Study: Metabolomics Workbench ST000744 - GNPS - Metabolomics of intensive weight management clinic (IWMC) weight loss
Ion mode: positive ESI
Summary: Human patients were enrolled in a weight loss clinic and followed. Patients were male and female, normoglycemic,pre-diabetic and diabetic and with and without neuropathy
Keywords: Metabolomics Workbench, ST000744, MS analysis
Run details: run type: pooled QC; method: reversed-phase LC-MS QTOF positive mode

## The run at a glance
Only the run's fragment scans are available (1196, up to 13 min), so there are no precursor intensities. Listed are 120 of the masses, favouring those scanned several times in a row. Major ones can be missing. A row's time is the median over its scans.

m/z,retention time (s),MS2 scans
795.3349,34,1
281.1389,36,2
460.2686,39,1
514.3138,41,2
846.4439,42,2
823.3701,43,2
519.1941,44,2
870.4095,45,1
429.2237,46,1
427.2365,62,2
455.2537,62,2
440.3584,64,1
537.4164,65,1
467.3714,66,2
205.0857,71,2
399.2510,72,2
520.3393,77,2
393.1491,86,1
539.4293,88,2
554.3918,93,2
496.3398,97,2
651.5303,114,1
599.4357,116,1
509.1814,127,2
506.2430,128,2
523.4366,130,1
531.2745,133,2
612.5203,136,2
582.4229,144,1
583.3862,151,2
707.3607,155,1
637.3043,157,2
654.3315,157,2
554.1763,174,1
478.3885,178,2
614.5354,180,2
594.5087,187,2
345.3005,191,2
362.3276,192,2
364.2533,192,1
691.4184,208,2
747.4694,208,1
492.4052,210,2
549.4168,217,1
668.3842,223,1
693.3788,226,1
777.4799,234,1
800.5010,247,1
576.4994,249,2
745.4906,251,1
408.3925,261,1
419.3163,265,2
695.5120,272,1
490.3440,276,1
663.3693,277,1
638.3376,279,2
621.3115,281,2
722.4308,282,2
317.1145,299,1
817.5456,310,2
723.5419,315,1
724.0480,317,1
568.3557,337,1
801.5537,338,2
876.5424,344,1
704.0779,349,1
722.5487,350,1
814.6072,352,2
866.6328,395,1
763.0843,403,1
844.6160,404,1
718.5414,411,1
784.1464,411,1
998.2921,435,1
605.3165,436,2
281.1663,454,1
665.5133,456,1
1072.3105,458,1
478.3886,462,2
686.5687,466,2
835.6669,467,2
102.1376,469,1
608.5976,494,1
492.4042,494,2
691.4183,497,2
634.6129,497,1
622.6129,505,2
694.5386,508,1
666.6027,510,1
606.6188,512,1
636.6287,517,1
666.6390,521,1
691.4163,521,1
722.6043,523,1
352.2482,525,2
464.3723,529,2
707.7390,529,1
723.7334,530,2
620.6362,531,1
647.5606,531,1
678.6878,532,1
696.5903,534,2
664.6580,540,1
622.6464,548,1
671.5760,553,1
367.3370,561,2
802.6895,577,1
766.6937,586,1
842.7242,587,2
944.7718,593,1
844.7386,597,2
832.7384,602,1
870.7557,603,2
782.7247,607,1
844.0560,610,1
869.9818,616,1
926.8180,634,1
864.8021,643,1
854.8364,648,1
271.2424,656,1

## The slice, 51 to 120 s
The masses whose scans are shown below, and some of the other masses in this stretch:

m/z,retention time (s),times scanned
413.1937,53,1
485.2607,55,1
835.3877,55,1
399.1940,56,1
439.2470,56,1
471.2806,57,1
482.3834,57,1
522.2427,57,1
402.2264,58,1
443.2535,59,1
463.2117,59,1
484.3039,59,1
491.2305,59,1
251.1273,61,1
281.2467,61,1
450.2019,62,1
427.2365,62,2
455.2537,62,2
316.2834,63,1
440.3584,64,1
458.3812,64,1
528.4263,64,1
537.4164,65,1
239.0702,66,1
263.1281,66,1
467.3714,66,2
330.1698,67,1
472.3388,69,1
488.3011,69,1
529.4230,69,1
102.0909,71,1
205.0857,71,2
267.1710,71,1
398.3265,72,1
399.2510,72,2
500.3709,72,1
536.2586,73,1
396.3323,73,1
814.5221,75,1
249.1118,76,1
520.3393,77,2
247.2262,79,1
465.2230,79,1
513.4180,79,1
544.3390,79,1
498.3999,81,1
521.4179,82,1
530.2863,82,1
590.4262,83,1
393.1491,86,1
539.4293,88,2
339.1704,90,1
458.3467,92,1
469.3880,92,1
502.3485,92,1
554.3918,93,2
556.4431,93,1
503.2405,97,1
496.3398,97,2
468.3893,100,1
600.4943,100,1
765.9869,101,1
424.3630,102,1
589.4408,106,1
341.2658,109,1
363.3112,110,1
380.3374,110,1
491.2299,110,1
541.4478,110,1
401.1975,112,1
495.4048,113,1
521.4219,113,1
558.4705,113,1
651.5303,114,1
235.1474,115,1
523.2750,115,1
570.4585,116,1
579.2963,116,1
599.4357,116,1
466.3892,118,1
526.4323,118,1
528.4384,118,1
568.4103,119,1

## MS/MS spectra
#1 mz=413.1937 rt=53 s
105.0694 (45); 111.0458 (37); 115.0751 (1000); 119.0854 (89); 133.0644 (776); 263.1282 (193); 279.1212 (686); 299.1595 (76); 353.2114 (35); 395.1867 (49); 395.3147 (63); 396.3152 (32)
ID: Formula candidates: C24H29O6+ 0.69. Under C24H29O6+: assigned ions: 395.1867 C24H27O5+, 279.1212 C15H19O5+, 263.1282 C15H19O4+, 133.0644 C9H9O+, 119.0854 C9H11+, 115.0751 C6H11O2+, 105.0694 C8H9+.

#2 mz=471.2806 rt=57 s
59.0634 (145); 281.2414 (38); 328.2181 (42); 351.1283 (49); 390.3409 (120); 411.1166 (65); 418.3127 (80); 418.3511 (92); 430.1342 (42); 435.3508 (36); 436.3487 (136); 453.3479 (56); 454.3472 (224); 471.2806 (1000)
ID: No annotation.

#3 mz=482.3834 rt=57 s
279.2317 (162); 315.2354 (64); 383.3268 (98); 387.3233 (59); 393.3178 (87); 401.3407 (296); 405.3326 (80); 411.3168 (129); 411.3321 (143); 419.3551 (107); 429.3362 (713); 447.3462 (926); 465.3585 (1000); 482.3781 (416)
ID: Likely formula C28H48O5 ([M+NH4]+, ion C28H52NO5+). Estimated probability 0.83.
Annotated peaks: 279.2317: C18H31O2+; 387.3233: C26H43O2+; 401.3407: C27H45O2+; 429.3362: C28H45O3+; 447.3462: C28H47O4+; 465.3585: C28H49O5+; 482.3781: C28H52NO5+ (precursor)

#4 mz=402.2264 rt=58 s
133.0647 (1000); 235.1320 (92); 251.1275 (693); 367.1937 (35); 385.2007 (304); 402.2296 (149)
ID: Ion formula probably C23H32NO5+. Estimated probability 0.67.
Annotated peaks: 133.0647: C9H9O+; 235.1320: C14H19O3+; 251.1275: C14H19O4+; 385.2007: C23H29O5+; 402.2296: C23H32NO5+ (precursor)

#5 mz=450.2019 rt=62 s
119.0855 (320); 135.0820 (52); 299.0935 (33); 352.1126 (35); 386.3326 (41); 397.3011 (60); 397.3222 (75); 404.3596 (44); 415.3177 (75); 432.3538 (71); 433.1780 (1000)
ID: By mass alone: 119.0855 C9H11+.

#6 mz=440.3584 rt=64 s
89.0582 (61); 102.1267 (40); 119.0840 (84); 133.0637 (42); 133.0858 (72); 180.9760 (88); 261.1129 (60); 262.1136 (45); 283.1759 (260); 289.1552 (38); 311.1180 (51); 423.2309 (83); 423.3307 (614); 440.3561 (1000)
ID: Likely formula C22H46O7 ([M+NH4]+, ion C22H50NO7+). A better scan would help confirm this. Estimated probability 0.83.
Ranked candidates for C22H46O7 [M+NH4]+: 0.45 CCCCCCCCCCOCCOCCOCCOCCOCCOCCO; 0.03 CC(C)CCCCCCCOCCOCCOCCOCCOCCOCCO; 0.03 CCCCCC(CCC)COCCOCCOCCOCCOCCOCCO; 0.49 not listed
Annotated peaks: 133.0637: C9H9O+; 133.0858: C6H13O3+; 283.1759: C12H27O7+; 423.3307: C22H47O7+; 440.3561: C22H50NO7+ (precursor)

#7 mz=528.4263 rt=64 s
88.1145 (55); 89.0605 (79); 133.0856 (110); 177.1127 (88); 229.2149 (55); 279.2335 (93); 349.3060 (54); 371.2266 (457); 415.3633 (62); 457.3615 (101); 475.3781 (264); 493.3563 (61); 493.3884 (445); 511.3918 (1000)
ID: Precursor loses H2O + NH3 to 493.3884. By mass alone: 89.0605 C4H9O2+.

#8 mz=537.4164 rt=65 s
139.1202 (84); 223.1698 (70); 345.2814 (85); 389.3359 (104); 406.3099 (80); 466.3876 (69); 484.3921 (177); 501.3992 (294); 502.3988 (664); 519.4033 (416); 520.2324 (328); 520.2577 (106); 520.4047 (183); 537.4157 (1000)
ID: Ion formula probably C32H57O6+. Estimated probability 0.62.
Annotated peaks: 223.1698: C14H23O2+; 406.3099: C25H42O4+•; 484.3921: C32H52O3+•; 502.3988: C32H54O4+•; 519.4033: C32H55O5+; 537.4157: C32H57O6+ (precursor)

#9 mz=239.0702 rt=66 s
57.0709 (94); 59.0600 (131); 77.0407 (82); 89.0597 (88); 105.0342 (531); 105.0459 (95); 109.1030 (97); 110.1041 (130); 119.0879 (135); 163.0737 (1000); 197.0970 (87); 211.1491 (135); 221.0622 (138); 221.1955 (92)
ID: Ion formula probably C15H11O3+. This spectrum alone may not be enough to confirm it.

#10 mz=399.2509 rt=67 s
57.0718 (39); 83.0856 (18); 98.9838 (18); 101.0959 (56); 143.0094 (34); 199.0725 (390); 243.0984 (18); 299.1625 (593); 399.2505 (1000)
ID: Neutral formula C18H39O7P ([M+H]+); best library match Tri(butoxyethyl)phosphate, SMILES CCCCOCCOP(=O)(OCCOCCCC)OCCOCCCC.
Annotated peaks: 83.0856: C6H11+; 98.9838: H4O4P+; 101.0959: C6H13O+ (piece *CCOCCCC); 143.0094: C2H8O5P+; 199.0725: C6H16O5P+; 243.0984: C8H20O6P+; 299.1625: C12H28O6P+ (piece *OP(=O)(OCCOCCCC)OCCOCCCC); 399.2505: C18H40O7P+ (precursor)

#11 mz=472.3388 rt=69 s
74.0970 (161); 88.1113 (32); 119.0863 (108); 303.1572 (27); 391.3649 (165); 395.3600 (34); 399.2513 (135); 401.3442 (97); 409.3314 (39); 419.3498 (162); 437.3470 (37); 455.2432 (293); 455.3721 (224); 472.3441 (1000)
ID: By mass alone: 119.0863 C9H11+, 88.1113 C5H14N+, 74.0970 C4H12N+.

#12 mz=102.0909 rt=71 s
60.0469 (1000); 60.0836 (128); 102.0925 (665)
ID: Ion formula probably C5H12NO+.

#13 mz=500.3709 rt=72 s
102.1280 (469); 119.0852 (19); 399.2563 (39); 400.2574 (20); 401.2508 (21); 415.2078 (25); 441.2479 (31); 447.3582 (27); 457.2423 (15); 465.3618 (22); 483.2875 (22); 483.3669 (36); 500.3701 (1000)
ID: Ion formula probably C29H51NNaO4+. Another ion of the same compound would help confirm this. Estimated probability 0.80.
Annotated peaks: 102.1280: C6H16N+; 119.0852: C9H11+; 500.3701: C29H51NNaO4+ (precursor)

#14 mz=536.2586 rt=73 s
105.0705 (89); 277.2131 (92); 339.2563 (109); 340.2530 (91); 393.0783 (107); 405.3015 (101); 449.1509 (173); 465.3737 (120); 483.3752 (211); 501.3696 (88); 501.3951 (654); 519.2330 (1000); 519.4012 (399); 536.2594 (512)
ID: Precursor loses NH3 to 519.2330. By mass alone: 105.0705 C8H9+.

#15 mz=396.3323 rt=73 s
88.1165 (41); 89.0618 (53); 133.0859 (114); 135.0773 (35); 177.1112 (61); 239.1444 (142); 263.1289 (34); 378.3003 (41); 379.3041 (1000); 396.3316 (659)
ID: Tentatively 2-[2-[2-[2-(2-decoxyethoxy)ethoxy]ethoxy]ethoxy]ethanol, CCCCCCCCCCOCCOCCOCCOCCOCCO or a related isomer (C20H42O6, [M+NH4]+). Estimated probability 0.56. Class: Organooxygen compounds. A better scan would help confirm this.
Annotated peaks: 133.0859: C6H13O3+; 177.1112: C8H17O4+; 379.3041: C20H43O6+; 396.3316: C20H46NO6+ (precursor)

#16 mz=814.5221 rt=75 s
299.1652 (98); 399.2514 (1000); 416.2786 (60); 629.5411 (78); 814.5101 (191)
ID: Comes out with scan 10, and together they fit one molecule, C18H39O7P, as [M+H]+ there and [2M+NH4]+ here. That would make the ion C36H82NO14P2+.
Annotated peaks: 299.1652: C19H23O3+

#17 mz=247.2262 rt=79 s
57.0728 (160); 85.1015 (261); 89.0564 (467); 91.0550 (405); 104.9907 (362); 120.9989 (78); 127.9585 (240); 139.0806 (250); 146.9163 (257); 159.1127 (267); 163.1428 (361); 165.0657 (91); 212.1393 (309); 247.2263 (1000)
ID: By mass alone: 85.1015 C6H13+.

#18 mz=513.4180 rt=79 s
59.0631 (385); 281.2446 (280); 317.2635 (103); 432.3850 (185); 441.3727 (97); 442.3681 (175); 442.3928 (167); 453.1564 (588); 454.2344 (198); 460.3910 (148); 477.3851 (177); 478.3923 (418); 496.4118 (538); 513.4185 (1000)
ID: No annotation.

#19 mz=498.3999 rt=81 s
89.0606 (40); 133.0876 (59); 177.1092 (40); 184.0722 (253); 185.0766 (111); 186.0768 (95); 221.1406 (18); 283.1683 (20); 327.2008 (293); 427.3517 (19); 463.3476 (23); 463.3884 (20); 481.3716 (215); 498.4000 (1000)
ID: Precursor loses NH3 to 481.3716. By mass alone: 89.0606 C4H9O2+.

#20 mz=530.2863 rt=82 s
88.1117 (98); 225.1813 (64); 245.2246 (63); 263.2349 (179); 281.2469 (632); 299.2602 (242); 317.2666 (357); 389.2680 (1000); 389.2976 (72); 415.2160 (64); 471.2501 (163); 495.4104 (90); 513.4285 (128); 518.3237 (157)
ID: Ion formula probably C26H45NO8P+.
Annotated peaks: 88.1117: C5H14N+; 245.2246: C18H29+; 281.2469: C18H33O2+; 299.2602: C21H33N+•; 317.2666: C18H37O4+; 389.2680: C24H37O4+; 471.2501: C24H40O7P+

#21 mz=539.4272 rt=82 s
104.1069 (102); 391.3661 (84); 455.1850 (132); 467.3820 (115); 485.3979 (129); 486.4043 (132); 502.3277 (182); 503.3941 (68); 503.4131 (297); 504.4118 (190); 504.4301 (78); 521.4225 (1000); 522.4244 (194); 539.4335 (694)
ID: Ion formula probably C32H59O6+. Estimated probability 0.59.
Annotated peaks: 485.3979: C32H53O3+; 486.4043: C32H54O3+•; 521.4225: C32H57O5+; 539.4335: C32H59O6+ (precursor)

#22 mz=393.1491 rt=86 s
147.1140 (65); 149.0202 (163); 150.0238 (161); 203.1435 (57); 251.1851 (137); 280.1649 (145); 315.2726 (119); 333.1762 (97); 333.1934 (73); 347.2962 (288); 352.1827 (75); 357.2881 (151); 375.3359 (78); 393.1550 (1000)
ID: Not annotated.

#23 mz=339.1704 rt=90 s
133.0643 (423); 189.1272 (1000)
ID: Likely formula C20H22N2O3 ([M+H]+, ion C20H23N2O3+). Estimated probability 0.87.
Annotated peaks: 133.0643: C9H9O+; 189.1272: C13H17O+

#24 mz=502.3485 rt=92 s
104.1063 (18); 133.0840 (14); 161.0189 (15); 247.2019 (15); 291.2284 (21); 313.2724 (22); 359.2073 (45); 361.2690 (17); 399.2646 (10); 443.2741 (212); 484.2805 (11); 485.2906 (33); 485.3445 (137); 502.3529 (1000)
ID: Precursor loses C3H9N to 443.2741. By mass alone: 104.1063 C5H14NO+.

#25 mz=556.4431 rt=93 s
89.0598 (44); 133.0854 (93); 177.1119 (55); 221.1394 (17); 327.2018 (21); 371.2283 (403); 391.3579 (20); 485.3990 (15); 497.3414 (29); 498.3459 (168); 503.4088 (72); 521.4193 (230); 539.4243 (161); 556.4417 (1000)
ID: Tentatively Octaethylene glycol monododecyl ether, CCCCCCCCCCCCOCCOCCOCCOCCOCCOCCOCCOCCO or a related isomer (C28H58O9, [M+NH4]+).

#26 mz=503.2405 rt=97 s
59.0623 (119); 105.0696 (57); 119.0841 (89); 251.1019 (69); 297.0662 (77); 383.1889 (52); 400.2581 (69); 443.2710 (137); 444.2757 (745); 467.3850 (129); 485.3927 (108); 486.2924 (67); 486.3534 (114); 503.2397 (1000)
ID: By mass alone: 105.0696 C8H9+.

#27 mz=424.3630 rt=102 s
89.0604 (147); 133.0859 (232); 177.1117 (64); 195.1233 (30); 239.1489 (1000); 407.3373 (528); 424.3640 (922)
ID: Likely Laureth-5, CCCCCCCCCCCCOCCOCCOCCOCCOCCO or a close isomer (C22H46O6, [M+NH4]+). Estimated probability 0.78.
Annotated peaks: 239.1489: C10H23O6+; 407.3373: C22H47O6+; 424.3640: C22H50NO6+ (precursor)

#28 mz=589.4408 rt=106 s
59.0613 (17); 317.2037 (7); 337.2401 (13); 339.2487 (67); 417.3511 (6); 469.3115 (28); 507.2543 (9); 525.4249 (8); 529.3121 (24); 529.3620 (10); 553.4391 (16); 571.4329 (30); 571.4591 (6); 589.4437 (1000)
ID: Precursor loses CH2O2 + H2O to 525.4249. By mass alone: 59.0613 C2H7N2+.

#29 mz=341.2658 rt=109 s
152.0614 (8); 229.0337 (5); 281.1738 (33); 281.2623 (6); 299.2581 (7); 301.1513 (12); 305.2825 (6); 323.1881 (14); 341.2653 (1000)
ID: The ion is C18H38NaO4+. Another ion of the same compound would help confirm this.

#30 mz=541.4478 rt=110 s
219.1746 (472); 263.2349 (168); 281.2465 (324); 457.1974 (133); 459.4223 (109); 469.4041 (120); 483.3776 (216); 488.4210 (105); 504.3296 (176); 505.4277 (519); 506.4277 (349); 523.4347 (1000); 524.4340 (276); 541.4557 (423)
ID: Likely formula C32H60O6 ([M+H]+, ion C32H61O6+). A better scan would help confirm this. Estimated probability 0.74.
Annotated peaks: 219.1746: C15H23O+; 281.2465: C18H33O2+; 459.4223: C31H55O2+; 469.4041: C32H53O2+; 488.4210: C32H56O3+•; 505.4277: C32H57O4+; 523.4347: C32H59O5+

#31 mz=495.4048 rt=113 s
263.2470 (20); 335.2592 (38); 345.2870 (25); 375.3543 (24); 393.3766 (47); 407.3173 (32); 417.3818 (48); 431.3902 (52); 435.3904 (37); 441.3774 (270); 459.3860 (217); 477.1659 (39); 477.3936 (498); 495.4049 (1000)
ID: Likely formula C30H54O5 ([M+H]+, ion C30H55O5+). A better scan would help confirm this. Estimated probability 0.73.
Annotated peaks: 335.2592: C21H35O3+; 407.3173: C25H43O4+; 431.3902: C29H51O2+; 459.3860: C30H51O3+; 477.3936: C30H53O4+; 495.4049: C30H55O5+ (precursor)

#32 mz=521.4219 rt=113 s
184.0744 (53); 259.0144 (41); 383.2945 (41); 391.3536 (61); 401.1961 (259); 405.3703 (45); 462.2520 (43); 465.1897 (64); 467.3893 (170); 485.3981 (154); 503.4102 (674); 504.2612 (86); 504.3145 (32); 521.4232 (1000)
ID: Ion formula probably C32H57O5+. Estimated probability 0.60.
Ranked candidates for C32H56O5 [M+H]+: 0.38 CCCCCCCCOC(=O)CCC(C)C1CCC2C3C(O)CC4CC(O)CCC4(C)C3CC(O)C12C; 0.04 CC(C)CCCCCOC(=O)CCC(C)C1CCC2C3C(O)CC4CC(O)CCC4(C)C3CC(O)C12C; 0.58 not listed
Annotated peaks: 405.3703: C27H49O2+; 467.3893: C32H51O2+; 485.3981: C32H53O3+; 503.4102: C32H55O4+; 521.4232: C32H57O5+ (precursor)

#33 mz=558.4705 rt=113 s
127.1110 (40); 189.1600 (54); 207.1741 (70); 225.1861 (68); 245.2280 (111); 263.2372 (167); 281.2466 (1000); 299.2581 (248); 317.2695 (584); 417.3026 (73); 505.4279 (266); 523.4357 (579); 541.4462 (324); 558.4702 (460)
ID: Comes out with scan 30, and the two masses fit one molecule, C32H60O6, as [M+H]+ there and [M+NH4]+ here. The ion is then C32H64NO6+.
Annotated peaks: 127.1110: C8H15O+; 207.1741: C14H23O+; 225.1861: C14H25O2+; 263.2372: C18H31O+; 281.2466: C18H33O2+; 299.2581: C18H35O3+; 317.2695: C18H37O4+; 505.4279: C32H57O4+; 523.4357: C32H59O5+; 541.4462: C32H61O6+; 558.4702: C32H64NO6+ (precursor)

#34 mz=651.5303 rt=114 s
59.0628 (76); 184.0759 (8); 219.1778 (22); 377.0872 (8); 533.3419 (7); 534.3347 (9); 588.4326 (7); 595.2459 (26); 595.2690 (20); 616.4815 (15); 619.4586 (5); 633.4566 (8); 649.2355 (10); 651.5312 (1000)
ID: The ion is C38H71N2O6+. Another ion of the same compound would help confirm this.

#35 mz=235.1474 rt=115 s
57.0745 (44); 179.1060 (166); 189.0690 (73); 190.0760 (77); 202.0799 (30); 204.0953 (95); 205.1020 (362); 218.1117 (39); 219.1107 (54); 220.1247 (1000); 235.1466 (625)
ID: Formula candidates: C18H19+ 0.75.

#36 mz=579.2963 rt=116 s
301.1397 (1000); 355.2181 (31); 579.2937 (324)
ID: Ion formula probably C32H44NaO8+. A better scan would help confirm this. Estimated probability 0.72.
Annotated peaks: 301.1397: C16H22NaO4+; 579.2937: C32H44NaO8+ (precursor)

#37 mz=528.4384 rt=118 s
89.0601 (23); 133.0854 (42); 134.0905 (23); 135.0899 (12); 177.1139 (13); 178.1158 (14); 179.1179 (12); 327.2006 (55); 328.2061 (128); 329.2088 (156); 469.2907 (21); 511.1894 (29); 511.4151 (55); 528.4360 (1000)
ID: Ion formula probably C27H60NO8+. The selected precursor is its M+2 isotope peak.

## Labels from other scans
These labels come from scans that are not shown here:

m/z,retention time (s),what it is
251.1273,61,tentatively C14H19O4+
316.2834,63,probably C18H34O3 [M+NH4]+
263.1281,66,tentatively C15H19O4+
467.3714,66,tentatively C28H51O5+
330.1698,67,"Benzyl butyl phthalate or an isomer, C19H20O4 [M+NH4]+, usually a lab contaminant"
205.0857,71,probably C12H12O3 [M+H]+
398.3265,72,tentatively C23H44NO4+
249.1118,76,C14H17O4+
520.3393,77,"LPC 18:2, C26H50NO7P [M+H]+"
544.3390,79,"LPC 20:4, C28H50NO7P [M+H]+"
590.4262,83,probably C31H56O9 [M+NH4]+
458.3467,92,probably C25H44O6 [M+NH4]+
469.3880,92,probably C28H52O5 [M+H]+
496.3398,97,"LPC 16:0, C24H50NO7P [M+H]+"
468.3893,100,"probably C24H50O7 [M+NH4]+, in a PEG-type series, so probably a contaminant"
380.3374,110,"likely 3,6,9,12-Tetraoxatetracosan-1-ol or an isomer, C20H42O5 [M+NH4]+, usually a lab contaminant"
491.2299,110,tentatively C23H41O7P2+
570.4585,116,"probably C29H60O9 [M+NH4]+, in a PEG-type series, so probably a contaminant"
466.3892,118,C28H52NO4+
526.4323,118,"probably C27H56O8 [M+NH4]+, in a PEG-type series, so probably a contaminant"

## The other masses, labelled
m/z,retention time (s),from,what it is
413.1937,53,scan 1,unassigned
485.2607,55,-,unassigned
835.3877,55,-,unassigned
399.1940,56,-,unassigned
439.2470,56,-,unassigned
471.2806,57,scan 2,unassigned
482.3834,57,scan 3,probably C28H48O5 [M+NH4]+
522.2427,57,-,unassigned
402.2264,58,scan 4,tentatively C23H32NO5+
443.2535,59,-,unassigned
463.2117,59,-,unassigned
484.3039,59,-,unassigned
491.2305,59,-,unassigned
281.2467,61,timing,probably [M+H-H2O]+ of the molecule that gives 316.2834 (C18H34O3)
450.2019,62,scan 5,unassigned
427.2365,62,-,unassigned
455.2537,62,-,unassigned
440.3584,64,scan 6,probably C22H46O7 [M+NH4]+
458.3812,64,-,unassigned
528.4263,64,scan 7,unassigned
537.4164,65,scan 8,tentatively C32H57O6+
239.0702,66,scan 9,tentatively C15H11O3+
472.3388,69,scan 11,unassigned
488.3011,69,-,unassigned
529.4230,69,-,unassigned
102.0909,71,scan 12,tentatively C5H12NO+
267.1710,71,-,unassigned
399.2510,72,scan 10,"putatively Tri(butoxyethyl)phosphate, C18H39O7P [M+H]+, usually a lab contaminant"
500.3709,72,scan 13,tentatively C29H51NNaO4+
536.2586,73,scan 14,unassigned
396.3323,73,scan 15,"tentatively 2-[2-[2-[2-(2-decoxyethoxy)ethoxy]ethoxy]ethoxy]ethanol or an isomer, C20H42O6 [M+NH4]+, usually a lab contaminant"
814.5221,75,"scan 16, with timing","probably [2M+NH4]+ of the molecule that gives 399.2510 (putatively Tri(butoxyethyl)phosphate), usually a lab contaminant"
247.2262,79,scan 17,unassigned
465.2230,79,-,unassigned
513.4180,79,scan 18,unassigned
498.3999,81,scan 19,unassigned
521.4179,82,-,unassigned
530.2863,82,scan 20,tentatively C26H45NO8P+
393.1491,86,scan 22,unassigned
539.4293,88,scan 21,tentatively C32H59O6+
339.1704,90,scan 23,probably C20H22N2O3 [M+H]+
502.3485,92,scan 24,unassigned
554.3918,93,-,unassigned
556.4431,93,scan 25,"tentatively Octaethylene glycol monododecyl ether or an isomer, C28H58O9 [M+NH4]+, usually a lab contaminant"
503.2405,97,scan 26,unassigned
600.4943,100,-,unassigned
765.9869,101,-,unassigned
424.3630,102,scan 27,"likely Laureth-5 or an isomer, C22H46O6 [M+NH4]+, usually a lab contaminant"
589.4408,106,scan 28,unassigned
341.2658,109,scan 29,probably C18H38NaO4+
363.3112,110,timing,"probably [M+H]+ of the molecule that gives 380.3374 (likely 3,6,9,12-Tetraoxatetracosan-1-ol or an isomer), usually a lab contaminant"
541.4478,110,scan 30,probably C32H60O6 [M+H]+
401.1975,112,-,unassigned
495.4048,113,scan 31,probably C30H54O5 [M+H]+
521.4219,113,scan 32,tentatively C32H57O5+
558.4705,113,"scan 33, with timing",probably [M+NH4]+ of the molecule that gives 541.4478 (C32H60O6)
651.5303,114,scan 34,probably C38H71N2O6+
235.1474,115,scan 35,unassigned
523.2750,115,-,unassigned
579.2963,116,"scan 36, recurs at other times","tentatively C32H44NaO8+ (perhaps background, or a peak's tail)"
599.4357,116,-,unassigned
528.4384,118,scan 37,perhaps an isotope peak of C27H60NO8+
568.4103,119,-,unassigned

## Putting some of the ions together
- At 63 s, 2 masses probably come from one molecule, C18H34O3: 316.2834 [M+NH4]+ and 281.2467 [M+H-H2O]+.
- At 72 s, 2 masses probably come from one molecule, putatively Tri(butoxyethyl)phosphate (C18H39O7P), usually a lab contaminant: 399.2510 [M+H]+ and 814.5221 [2M+NH4]+.
- At 110 s, 2 masses probably come from one molecule, likely 3,6,9,12-Tetraoxatetracosan-1-ol or an isomer (C20H42O5), usually a lab contaminant: 380.3374 [M+NH4]+ and 363.3112 [M+H]+.
- At 110 s, 2 masses probably come from one molecule, C32H60O6: 541.4478 [M+H]+ and 558.4705 [M+NH4]+.